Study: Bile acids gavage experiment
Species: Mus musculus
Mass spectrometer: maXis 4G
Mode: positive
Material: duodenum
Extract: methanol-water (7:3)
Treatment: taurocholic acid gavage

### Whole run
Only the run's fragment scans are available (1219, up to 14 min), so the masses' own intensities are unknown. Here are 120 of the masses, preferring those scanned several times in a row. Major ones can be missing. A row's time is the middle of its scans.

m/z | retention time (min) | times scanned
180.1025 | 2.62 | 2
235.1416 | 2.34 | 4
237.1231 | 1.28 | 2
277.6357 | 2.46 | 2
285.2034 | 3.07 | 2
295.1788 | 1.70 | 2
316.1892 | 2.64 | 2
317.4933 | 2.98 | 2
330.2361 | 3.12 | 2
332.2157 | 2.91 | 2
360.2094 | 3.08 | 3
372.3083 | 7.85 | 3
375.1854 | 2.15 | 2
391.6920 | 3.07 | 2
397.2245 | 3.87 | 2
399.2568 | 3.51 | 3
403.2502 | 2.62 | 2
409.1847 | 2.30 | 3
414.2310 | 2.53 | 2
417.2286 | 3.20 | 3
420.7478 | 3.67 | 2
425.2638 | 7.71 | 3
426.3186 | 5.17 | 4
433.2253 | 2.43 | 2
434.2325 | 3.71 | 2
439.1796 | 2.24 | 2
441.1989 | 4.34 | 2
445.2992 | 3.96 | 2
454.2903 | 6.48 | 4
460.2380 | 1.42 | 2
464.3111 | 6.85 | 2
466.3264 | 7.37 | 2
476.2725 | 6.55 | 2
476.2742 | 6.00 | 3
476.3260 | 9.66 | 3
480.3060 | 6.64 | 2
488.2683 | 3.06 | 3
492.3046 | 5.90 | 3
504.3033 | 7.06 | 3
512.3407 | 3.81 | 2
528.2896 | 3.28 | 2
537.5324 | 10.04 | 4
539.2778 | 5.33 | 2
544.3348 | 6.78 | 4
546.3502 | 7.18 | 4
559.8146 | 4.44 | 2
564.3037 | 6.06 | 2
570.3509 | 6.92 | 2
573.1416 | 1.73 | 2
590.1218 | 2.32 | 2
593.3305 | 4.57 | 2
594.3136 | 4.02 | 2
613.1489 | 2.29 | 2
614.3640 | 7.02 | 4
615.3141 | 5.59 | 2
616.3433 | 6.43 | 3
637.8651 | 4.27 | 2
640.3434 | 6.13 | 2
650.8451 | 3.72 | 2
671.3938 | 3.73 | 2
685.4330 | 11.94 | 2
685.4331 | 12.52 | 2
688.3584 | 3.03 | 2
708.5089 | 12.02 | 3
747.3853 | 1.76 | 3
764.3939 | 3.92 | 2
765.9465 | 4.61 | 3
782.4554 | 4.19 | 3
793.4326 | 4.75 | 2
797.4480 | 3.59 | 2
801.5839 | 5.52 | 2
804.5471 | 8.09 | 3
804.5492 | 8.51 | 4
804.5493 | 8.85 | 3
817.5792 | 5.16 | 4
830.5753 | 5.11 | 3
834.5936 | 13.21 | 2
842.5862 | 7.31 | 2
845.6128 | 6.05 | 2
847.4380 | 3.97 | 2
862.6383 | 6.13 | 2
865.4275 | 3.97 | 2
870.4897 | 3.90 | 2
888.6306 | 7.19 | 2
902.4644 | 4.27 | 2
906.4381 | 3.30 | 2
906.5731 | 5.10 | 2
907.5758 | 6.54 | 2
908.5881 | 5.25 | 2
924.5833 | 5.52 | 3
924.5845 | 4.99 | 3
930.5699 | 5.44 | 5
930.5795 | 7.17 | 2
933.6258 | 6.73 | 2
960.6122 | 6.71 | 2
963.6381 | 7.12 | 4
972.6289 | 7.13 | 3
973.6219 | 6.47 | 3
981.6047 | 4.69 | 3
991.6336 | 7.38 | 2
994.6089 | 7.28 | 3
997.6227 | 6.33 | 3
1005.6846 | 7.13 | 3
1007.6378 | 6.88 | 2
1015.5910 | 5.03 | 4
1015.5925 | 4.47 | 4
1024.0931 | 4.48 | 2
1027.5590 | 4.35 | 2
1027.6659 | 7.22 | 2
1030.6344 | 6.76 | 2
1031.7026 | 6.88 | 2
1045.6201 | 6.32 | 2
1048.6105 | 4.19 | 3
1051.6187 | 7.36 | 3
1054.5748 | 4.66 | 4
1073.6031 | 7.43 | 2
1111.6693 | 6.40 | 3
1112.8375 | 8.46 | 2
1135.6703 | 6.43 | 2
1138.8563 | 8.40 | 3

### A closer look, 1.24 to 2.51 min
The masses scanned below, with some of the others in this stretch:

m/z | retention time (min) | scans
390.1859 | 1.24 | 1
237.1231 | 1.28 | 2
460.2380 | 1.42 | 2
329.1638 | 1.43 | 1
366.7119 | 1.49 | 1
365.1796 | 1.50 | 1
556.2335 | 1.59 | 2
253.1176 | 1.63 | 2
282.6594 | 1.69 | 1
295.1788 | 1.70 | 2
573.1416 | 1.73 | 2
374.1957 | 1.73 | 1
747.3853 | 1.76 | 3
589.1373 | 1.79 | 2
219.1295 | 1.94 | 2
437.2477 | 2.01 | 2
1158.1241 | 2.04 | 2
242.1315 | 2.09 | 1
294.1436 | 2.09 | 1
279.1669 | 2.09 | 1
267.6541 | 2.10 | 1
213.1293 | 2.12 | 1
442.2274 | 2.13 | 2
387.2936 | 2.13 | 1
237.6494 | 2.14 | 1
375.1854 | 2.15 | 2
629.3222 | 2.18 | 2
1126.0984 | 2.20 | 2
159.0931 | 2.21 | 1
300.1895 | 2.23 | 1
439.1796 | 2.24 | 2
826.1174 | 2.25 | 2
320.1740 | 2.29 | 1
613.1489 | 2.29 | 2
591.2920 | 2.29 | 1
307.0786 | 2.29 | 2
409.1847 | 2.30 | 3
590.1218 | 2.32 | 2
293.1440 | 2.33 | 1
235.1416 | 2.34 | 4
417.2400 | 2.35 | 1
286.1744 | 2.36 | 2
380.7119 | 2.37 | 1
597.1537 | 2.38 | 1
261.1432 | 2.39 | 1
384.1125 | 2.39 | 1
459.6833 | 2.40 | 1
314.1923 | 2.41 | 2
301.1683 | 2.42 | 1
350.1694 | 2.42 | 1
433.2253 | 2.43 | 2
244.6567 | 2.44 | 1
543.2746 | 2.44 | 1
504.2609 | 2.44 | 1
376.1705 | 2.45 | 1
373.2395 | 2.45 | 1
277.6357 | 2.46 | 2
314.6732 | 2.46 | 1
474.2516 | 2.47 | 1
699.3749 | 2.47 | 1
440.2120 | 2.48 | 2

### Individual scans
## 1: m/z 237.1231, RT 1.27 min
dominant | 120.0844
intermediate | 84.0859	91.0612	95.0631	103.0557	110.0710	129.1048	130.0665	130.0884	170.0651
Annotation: Ion formula C12H17N2O3+; adduct and structure open. A better scan would help confirm this. Some main peaks are unassigned, so the spectrum may be mixed.

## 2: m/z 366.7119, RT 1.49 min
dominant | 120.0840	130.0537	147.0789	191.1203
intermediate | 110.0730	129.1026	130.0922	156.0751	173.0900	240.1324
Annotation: Low-mass fragments fit 129.1026 C6H13N2O+.

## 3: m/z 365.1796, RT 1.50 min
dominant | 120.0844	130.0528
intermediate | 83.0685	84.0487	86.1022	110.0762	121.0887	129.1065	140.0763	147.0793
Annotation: Best ion formula, uncertain: C17H25N4O5+. Some main peaks are unassigned, so the spectrum may be mixed.

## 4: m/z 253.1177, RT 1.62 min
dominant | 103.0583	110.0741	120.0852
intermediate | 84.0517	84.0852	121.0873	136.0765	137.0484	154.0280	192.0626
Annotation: Best ion formula, uncertain: C12H17N2O4+. A better scan would help confirm this. Some main peaks are unassigned, so the spectrum may be mixed.

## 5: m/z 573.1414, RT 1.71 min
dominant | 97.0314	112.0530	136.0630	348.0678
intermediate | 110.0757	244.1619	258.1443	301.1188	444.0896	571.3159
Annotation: C19H26N8O11P+; most likely C19H25N8O11P as [M+H]+. No structure assigned. (p = 0.88).
Structure candidates for C19H25N8O11P [M+H]+, most likely first: Nc1ccn(C2OC(COP(=O)(O)OC3C(CO)OC(n4cnc5c(N)ncnc54)C3O)C(O)C2O)c(=O)n1 0.23; CpA, Nc1ccn(C2OC(CO)C(OP(=O)(O)OCC3OC(n4cnc5c(N)ncnc54)C(O)C3O)C2O)c(=O)n1 0.21; Nc1ccn(C2OC(COP(=O)(O)OC3C(O)C(CO)OC3n3cnc4c(N)ncnc43)C(O)C2O)c(=O)n1 0.11; Nc1ccn(C2OC(CO)C(O)C2OP(=O)(O)OCC2OC(n3cnc4c(N)ncnc43)C(O)C2O)c(=O)n1 0.08; Nc1ccn(C2OC(COP(=O)(O)OCC3OC(n4cnc5c(N)ncnc54)C(O)C3O)C(O)C2O)c(=O)n1 0.03; none of these 0.34

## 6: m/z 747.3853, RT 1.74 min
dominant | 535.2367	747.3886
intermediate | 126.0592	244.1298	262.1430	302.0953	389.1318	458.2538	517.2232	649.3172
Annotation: C31H55N8O13+; most likely C31H54N8O13 as [M+H]+. No structure assigned. A better scan would help confirm this. (p = 0.74).
Fragment ions: m/z 244.1298 C10H18N3O4+; m/z 262.1430 C11H16N7O+; m/z 302.0953 C6H16N5O9+; m/z 517.2232 C15H33N8O12+; m/z 535.2367 C20H35N6O11+; m/z 649.3172 C25H45N8O12+ (loss of C6H10O); m/z 747.3886 C31H55N8O13+ precursor
Structure candidates for C31H54N8O13 [M+H]+, most likely first: CC(C)CC(NC(=O)C(N)C(C)C)C(=O)NC(CO)C(=O)NCC(=O)NC(CCC(=O)O)C(=O)NC(CC(=O)O)C(=O)NC(CCCCN)C(=O)O 0.28; CCC(C)C(NC(=O)C(N)C(C)C)C(=O)NC(CO)C(=O)NCC(=O)NC(CCC(=O)O)C(=O)NC(CC(=O)O)C(=O)NC(CCCCN)C(=O)O (in silico) 0.06; CC(C)CC(NC(=O)C(N)C(C)C)C(=O)NC(CO)C(=O)NC(C)C(=O)NC(CC(=O)O)C(=O)NC(CC(=O)O)C(=O)NC(CCCCN)C(=O)O 0.03; none of these 0.63

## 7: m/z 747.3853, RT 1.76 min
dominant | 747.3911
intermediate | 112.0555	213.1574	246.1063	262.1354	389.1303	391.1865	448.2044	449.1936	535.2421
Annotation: C31H55N8O13+; most likely C31H54N8O13 as [M+H]+. No structure assigned. A better scan would help confirm this. (p = 0.74).
Fragment ions: m/z 262.1354 C17H16N3+; m/z 449.1936 C22H29N2O8+; m/z 535.2421 C24H39O13+; m/z 747.3911 C31H55N8O13+ precursor
Structure candidates for C31H54N8O13 [M+H]+, most likely first: CC(C)CC(NC(=O)C(N)C(C)C)C(=O)NC(CO)C(=O)NCC(=O)NC(CCC(=O)O)C(=O)NC(CC(=O)O)C(=O)NC(CCCCN)C(=O)O 0.28; CCC(C)C(NC(=O)C(N)C(C)C)C(=O)NC(CO)C(=O)NCC(=O)NC(CCC(=O)O)C(=O)NC(CC(=O)O)C(=O)NC(CCCCN)C(=O)O (in silico) 0.06; CC(C)CC(NC(=O)C(N)C(C)C)C(=O)NC(CO)C(=O)NC(C)C(=O)NC(CC(=O)O)C(=O)NC(CC(=O)O)C(=O)NC(CCCCN)C(=O)O 0.03; none of these 0.63

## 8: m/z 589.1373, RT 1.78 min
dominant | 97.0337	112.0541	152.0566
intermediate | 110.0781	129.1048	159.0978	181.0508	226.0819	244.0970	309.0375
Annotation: Ion formula C19H26N8O12P+; adduct and structure open. Some main peaks are unassigned, so the spectrum may be mixed.

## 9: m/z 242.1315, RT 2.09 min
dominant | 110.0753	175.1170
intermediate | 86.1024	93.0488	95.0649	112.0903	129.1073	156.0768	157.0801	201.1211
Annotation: No annotation.

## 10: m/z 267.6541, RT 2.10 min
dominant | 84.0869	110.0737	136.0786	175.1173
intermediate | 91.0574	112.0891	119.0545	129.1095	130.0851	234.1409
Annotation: No annotation.

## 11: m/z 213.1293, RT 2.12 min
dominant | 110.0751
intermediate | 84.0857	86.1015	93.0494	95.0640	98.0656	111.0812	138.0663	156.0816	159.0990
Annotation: No annotation.

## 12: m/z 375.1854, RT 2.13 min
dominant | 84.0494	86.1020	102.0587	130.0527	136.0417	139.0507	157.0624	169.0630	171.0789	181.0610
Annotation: Ion formula C15H27N4O7+; adduct and structure open. A better scan would help confirm this.

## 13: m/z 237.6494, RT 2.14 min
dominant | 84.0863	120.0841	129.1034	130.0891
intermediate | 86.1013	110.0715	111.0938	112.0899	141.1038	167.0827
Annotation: Unassigned.

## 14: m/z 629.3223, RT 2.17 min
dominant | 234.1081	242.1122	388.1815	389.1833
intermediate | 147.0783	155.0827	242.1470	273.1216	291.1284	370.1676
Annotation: C26H45N8O10+; most likely C26H44N8O10 as [M+H]+. No structure assigned. (p = 0.75).
Fragment ions: m/z 155.0827 C7H11N2O2+; m/z 242.1470 C6H20N5O5+

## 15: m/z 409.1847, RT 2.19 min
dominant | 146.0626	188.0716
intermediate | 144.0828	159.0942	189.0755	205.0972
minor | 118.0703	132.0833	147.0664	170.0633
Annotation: C22H25N4O4+; most likely C22H24N4O4 as [M+H]+. No structure assigned. A better scan would help confirm this. (p = 0.88).
Fragment ions: m/z 188.0716 C11H10NO2+; m/z 205.0972 C11H13N2O2+

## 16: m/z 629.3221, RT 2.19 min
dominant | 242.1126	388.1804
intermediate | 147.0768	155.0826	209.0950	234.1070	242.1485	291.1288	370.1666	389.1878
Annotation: C26H45N8O10+; most likely C26H44N8O10 as [M+H]+. No structure assigned. (p = 0.74).
Fragment ions: m/z 147.0768 C5H11N2O3+; m/z 155.0826 C7H11N2O2+; m/z 388.1804 C10H26N7O9+

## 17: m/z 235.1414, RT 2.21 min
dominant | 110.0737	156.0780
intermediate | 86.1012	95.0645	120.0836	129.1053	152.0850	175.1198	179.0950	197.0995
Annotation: No annotation.

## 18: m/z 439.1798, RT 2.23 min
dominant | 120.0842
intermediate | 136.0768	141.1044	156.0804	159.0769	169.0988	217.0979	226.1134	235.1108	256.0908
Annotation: Low-mass fragments fit 159.0769 C6H11N2O3+, 136.0768 C8H10NO+.

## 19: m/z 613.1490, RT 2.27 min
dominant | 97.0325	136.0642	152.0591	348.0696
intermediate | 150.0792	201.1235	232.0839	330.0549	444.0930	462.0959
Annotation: C20H26N10O11P+; most likely C20H25N10O11P as [M+H]+. No structure assigned. (p = 0.92). Class: Purine nucleotides.
Structure candidates for C20H25N10O11P [M+H]+, most likely first: Nc1nc2c(ncn2C2OC(CO)C(OP(=O)(O)OCC3OC(n4cnc5c(N)ncnc54)C(O)C3O)C2O)c(=O)[nH]1 0.14; Nc1nc2c(ncn2C2OC(CO)C(O)C2OP(=O)(O)OCC2OC(n3cnc4c(N)ncnc43)C(O)C2O)c(=O)[nH]1 0.10; Nc1nc2c(ncn2C2OC(COP(=O)(O)OC3C(CO)OC(n4cnc5c(N)ncnc54)C3O)C(O)C2O)c(=O)[nH]1 0.08; none of these 0.68

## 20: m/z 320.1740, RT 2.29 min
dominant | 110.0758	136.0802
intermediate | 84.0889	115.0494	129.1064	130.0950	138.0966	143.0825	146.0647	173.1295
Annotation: No annotation.

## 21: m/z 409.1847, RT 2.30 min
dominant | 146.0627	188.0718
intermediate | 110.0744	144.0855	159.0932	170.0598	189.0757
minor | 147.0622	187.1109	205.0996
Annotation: C22H25N4O4+; most likely C22H24N4O4 as [M+H]+. No structure assigned. A better scan would help confirm this. (p = 0.81).
Fragment ions: m/z 159.0932 C10H11N2+; m/z 170.0598 C11H8NO+; m/z 188.0718 C11H10NO2+

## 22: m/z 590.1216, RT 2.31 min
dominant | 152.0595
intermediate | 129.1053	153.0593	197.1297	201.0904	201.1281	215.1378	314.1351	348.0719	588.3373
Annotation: C19H25N7O13P+; most likely C19H24N7O13P as [M+H]+. No structure assigned. (p = 0.80). Class: Purine nucleotides.
Fragment ions: m/z 197.1297 C10H17N2O2+
Structure candidates for C19H24N7O13P [M+H]+, most likely first: Nc1nc2c(ncn2C2OC(CO)C(OP(=O)(O)OCC3OC(n4ccc(=O)[nH]c4=O)C(O)C3O)C2O)c(=O)[nH]1 0.21; Nc1nc2c(ncn2C2OC(COP(=O)(O)OC3C(CO)OC(n4ccc(=O)[nH]c4=O)C3O)C(O)C2O)c(=O)[nH]1 0.12; N=c1nc(O)c2ncn(C3OC(COP(=O)(O)OC4C(O)C(CO)OC4n4ccc(O)nc4=O)C(O)C3O)c2[nH]1 0.09; Nc1nc2c(ncn2C2OC(COP(=O)(O)OCC3OC(n4ccc(=O)[nH]c4=O)C(O)C3O)C(O)C2O)c(=O)[nH]1 0.06; Nc1nc2c(ncn2C2OC(CO)C(OP(=O)(O)OC3C(CO)OC(n4ccc(=O)[nH]c4=O)C3O)C2O)c(=O)[nH]1 0.05; none of these 0.47

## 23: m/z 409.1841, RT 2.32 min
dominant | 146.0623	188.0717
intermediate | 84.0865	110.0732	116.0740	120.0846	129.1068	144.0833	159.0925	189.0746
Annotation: Best ion formula, uncertain: C22H25N4O4+. (p = 0.51).
Fragment ions: m/z 159.0925 C10H11N2+; m/z 188.0717 C11H10NO2+

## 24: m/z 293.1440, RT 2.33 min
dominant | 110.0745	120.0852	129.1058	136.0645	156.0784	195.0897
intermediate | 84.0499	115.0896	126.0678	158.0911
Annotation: Unknown.

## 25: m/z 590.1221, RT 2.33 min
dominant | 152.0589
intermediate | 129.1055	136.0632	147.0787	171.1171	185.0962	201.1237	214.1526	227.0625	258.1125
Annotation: Tentatively Nc1nc2c(ncn2C2OC(CO)C(OP(=O)(O)OCC3OC(n4ccc(=O)[nH]c4=O)C(O)C3O)C2O)c(=O)[nH]1 or a related isomer (C19H24N7O13P, [M+H]+). (p = 0.50). Class: Purine nucleotides.
Fragment ions: m/z 171.1171 C13H15+
Structure candidates for C19H24N7O13P [M+H]+, most likely first: Nc1nc2c(ncn2C2OC(CO)C(OP(=O)(O)OCC3OC(n4ccc(=O)[nH]c4=O)C(O)C3O)C2O)c(=O)[nH]1 0.21; N=c1nc(O)c2ncn(C3OC(COP(=O)(O)OC4C(O)C(CO)OC4n4ccc(O)nc4=O)C(O)C3O)c2[nH]1 0.16; Nc1nc2c(ncn2C2OC(COP(=O)(O)OC3C(CO)OC(n4ccc(=O)[nH]c4=O)C3O)C(O)C2O)c(=O)[nH]1 0.09; Nc1nc2c(ncn2C2OC(CO)C(OP(=O)(O)OC3C(CO)OC(n4ccc(=O)[nH]c4=O)C3O)C2O)c(=O)[nH]1 0.04; Nc1nc2c(ncn2C2OC(CO)C(O)C2OP(=O)(O)OC2C(CO)OC(n3ccc(=O)[nH]c3=O)C2O)c(=O)[nH]1 0.04; none of these 0.46

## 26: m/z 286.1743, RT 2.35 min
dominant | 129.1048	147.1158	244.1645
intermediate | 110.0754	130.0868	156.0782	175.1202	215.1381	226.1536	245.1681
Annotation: Low-mass fragments fit 130.0868 C6H12NO2+.

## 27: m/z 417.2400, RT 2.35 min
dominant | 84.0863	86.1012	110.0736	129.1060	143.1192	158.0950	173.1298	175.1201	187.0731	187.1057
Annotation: Low-mass fragments fit 143.1192 C7H15N2O+.

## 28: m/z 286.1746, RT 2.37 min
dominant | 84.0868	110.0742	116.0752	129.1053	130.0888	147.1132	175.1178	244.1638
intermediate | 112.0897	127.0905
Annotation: Low-mass fragments fit 147.1132 C6H15N2O2+.

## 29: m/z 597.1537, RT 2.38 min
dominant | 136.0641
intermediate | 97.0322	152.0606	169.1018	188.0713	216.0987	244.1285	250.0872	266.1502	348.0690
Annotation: C20H26N10O10P+; most likely C20H25N10O10P as [M+H]+. No structure assigned. (p = 0.76). Class: Purine nucleotides.
Structure candidates for C20H25N10O10P [M+H]+, most likely first: Nc1ncnc2c1ncn2C1OC(COP(=O)(O)OC2C(O)C(CO)OC2n2cnc3c(N)ncnc32)C(O)C1O 0.20; Nc1ncnc2c1ncn2C1OC(COP(=O)(O)OC2C(CO)OC(n3cnc4c(N)ncnc43)C2O)C(O)C1O 0.17; Nc1nc2c(ncn2C2OC(CO)C(O)C2OP(=O)(O)OCC2OC(n3cnc4c(N)ncnc43)CC2O)c(=O)[nH]1 0.05; Nc1ncnc2c1ncn2C1OC(COP(=O)(O)OCC2OC(n3cnc4c(N)ncnc43)C(O)C2O)C(O)C1O 0.03; none of these 0.55

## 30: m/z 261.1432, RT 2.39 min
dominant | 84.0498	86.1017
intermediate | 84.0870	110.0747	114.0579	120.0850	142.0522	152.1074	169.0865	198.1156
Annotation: Best ion formula, uncertain: C11H21N2O5+. Some main peaks are unassigned, so the spectrum may be mixed.

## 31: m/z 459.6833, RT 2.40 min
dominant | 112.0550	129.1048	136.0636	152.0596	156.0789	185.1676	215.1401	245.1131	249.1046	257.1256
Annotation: Not annotated.

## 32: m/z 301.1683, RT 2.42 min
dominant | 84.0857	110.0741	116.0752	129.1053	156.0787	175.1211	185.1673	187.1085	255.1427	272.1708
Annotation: Unknown.

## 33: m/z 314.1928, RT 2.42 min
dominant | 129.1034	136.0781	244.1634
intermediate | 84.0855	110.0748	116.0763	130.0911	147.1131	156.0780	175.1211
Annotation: Low-mass fragments fit 147.1131 C6H15N2O2+, 129.1034 C6H13N2O+.

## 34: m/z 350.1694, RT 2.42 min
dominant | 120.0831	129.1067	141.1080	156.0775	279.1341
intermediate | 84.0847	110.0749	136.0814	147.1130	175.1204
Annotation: Best ion formula, uncertain: C17H24N3O5+.

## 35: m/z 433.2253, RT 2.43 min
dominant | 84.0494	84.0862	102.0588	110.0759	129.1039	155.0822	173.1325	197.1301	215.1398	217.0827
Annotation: Low-mass fragments fit 173.1325 C13H17+, 155.0822 C7H11N2O2+.

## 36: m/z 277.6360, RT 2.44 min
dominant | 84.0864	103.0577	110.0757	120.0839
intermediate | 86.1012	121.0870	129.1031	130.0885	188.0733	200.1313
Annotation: No annotation.

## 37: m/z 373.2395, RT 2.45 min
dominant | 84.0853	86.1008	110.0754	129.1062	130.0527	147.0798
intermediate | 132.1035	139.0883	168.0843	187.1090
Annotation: Unassigned.

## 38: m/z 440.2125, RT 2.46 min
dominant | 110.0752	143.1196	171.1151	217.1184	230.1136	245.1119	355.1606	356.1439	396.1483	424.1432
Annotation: Unassigned.

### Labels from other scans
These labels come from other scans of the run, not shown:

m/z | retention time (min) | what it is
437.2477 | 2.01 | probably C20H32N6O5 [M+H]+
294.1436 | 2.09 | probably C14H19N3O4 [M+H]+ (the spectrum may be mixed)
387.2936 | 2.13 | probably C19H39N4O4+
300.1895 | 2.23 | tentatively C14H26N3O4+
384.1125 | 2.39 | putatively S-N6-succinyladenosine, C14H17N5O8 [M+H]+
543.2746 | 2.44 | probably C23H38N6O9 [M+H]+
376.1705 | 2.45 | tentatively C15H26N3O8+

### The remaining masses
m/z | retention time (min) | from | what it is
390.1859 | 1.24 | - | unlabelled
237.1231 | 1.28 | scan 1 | probably C12H17N2O3+ (the spectrum may be mixed)
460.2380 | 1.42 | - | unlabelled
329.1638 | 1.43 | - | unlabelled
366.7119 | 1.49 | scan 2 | unlabelled
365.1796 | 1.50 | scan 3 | tentatively C17H25N4O5+ (the spectrum may be mixed)
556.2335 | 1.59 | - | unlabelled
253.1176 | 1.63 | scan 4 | tentatively C12H17N2O4+ (the spectrum may be mixed)
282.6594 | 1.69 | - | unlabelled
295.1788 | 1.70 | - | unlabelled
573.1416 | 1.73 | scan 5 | probably C19H25N8O11P [M+H]+
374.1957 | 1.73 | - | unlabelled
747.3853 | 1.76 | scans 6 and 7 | probably C31H54N8O13 [M+H]+
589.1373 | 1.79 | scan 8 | probably C19H26N8O12P+ (the spectrum may be mixed)
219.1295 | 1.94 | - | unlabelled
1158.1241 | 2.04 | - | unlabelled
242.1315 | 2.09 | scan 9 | unlabelled
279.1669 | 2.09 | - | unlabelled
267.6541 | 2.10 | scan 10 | unlabelled
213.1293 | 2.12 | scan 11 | unlabelled
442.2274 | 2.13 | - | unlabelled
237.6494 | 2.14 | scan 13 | unlabelled
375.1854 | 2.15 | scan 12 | probably C15H27N4O7+
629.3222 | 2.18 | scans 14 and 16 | probably C26H44N8O10 [M+H]+
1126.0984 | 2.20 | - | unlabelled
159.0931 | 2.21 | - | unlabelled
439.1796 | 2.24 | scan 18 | unlabelled
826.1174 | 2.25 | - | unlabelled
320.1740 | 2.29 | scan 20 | unlabelled
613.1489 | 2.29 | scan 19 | probably C20H25N10O11P [M+H]+
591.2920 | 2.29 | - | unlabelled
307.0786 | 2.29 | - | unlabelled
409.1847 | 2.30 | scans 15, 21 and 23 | probably C22H24N4O4 [M+H]+
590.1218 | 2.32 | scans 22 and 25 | tentatively Nc1nc2c(ncn2C2OC(CO)C(OP(=O)(O)OCC3OC(n4ccc(=O)[nH]c4=O)C(O)C3O)C2O)c(=O)[nH]1 or an isomer, C19H24N7O13P [M+H]+
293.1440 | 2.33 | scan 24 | unlabelled
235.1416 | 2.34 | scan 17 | unlabelled
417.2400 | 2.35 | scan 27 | unlabelled
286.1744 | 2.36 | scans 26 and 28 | unlabelled
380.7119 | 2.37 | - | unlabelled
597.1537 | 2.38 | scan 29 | probably C20H25N10O10P [M+H]+
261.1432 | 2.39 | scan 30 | tentatively C11H21N2O5+ (the spectrum may be mixed)
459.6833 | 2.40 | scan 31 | unlabelled
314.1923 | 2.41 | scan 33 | unlabelled
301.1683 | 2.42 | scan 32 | unlabelled
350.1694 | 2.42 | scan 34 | tentatively C17H24N3O5+
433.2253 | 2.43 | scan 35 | unlabelled
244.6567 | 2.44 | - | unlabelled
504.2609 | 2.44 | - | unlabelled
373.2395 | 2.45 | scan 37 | unlabelled
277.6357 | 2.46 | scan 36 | unlabelled
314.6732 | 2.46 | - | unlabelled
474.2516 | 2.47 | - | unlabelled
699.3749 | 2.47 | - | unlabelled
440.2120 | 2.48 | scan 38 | unlabelled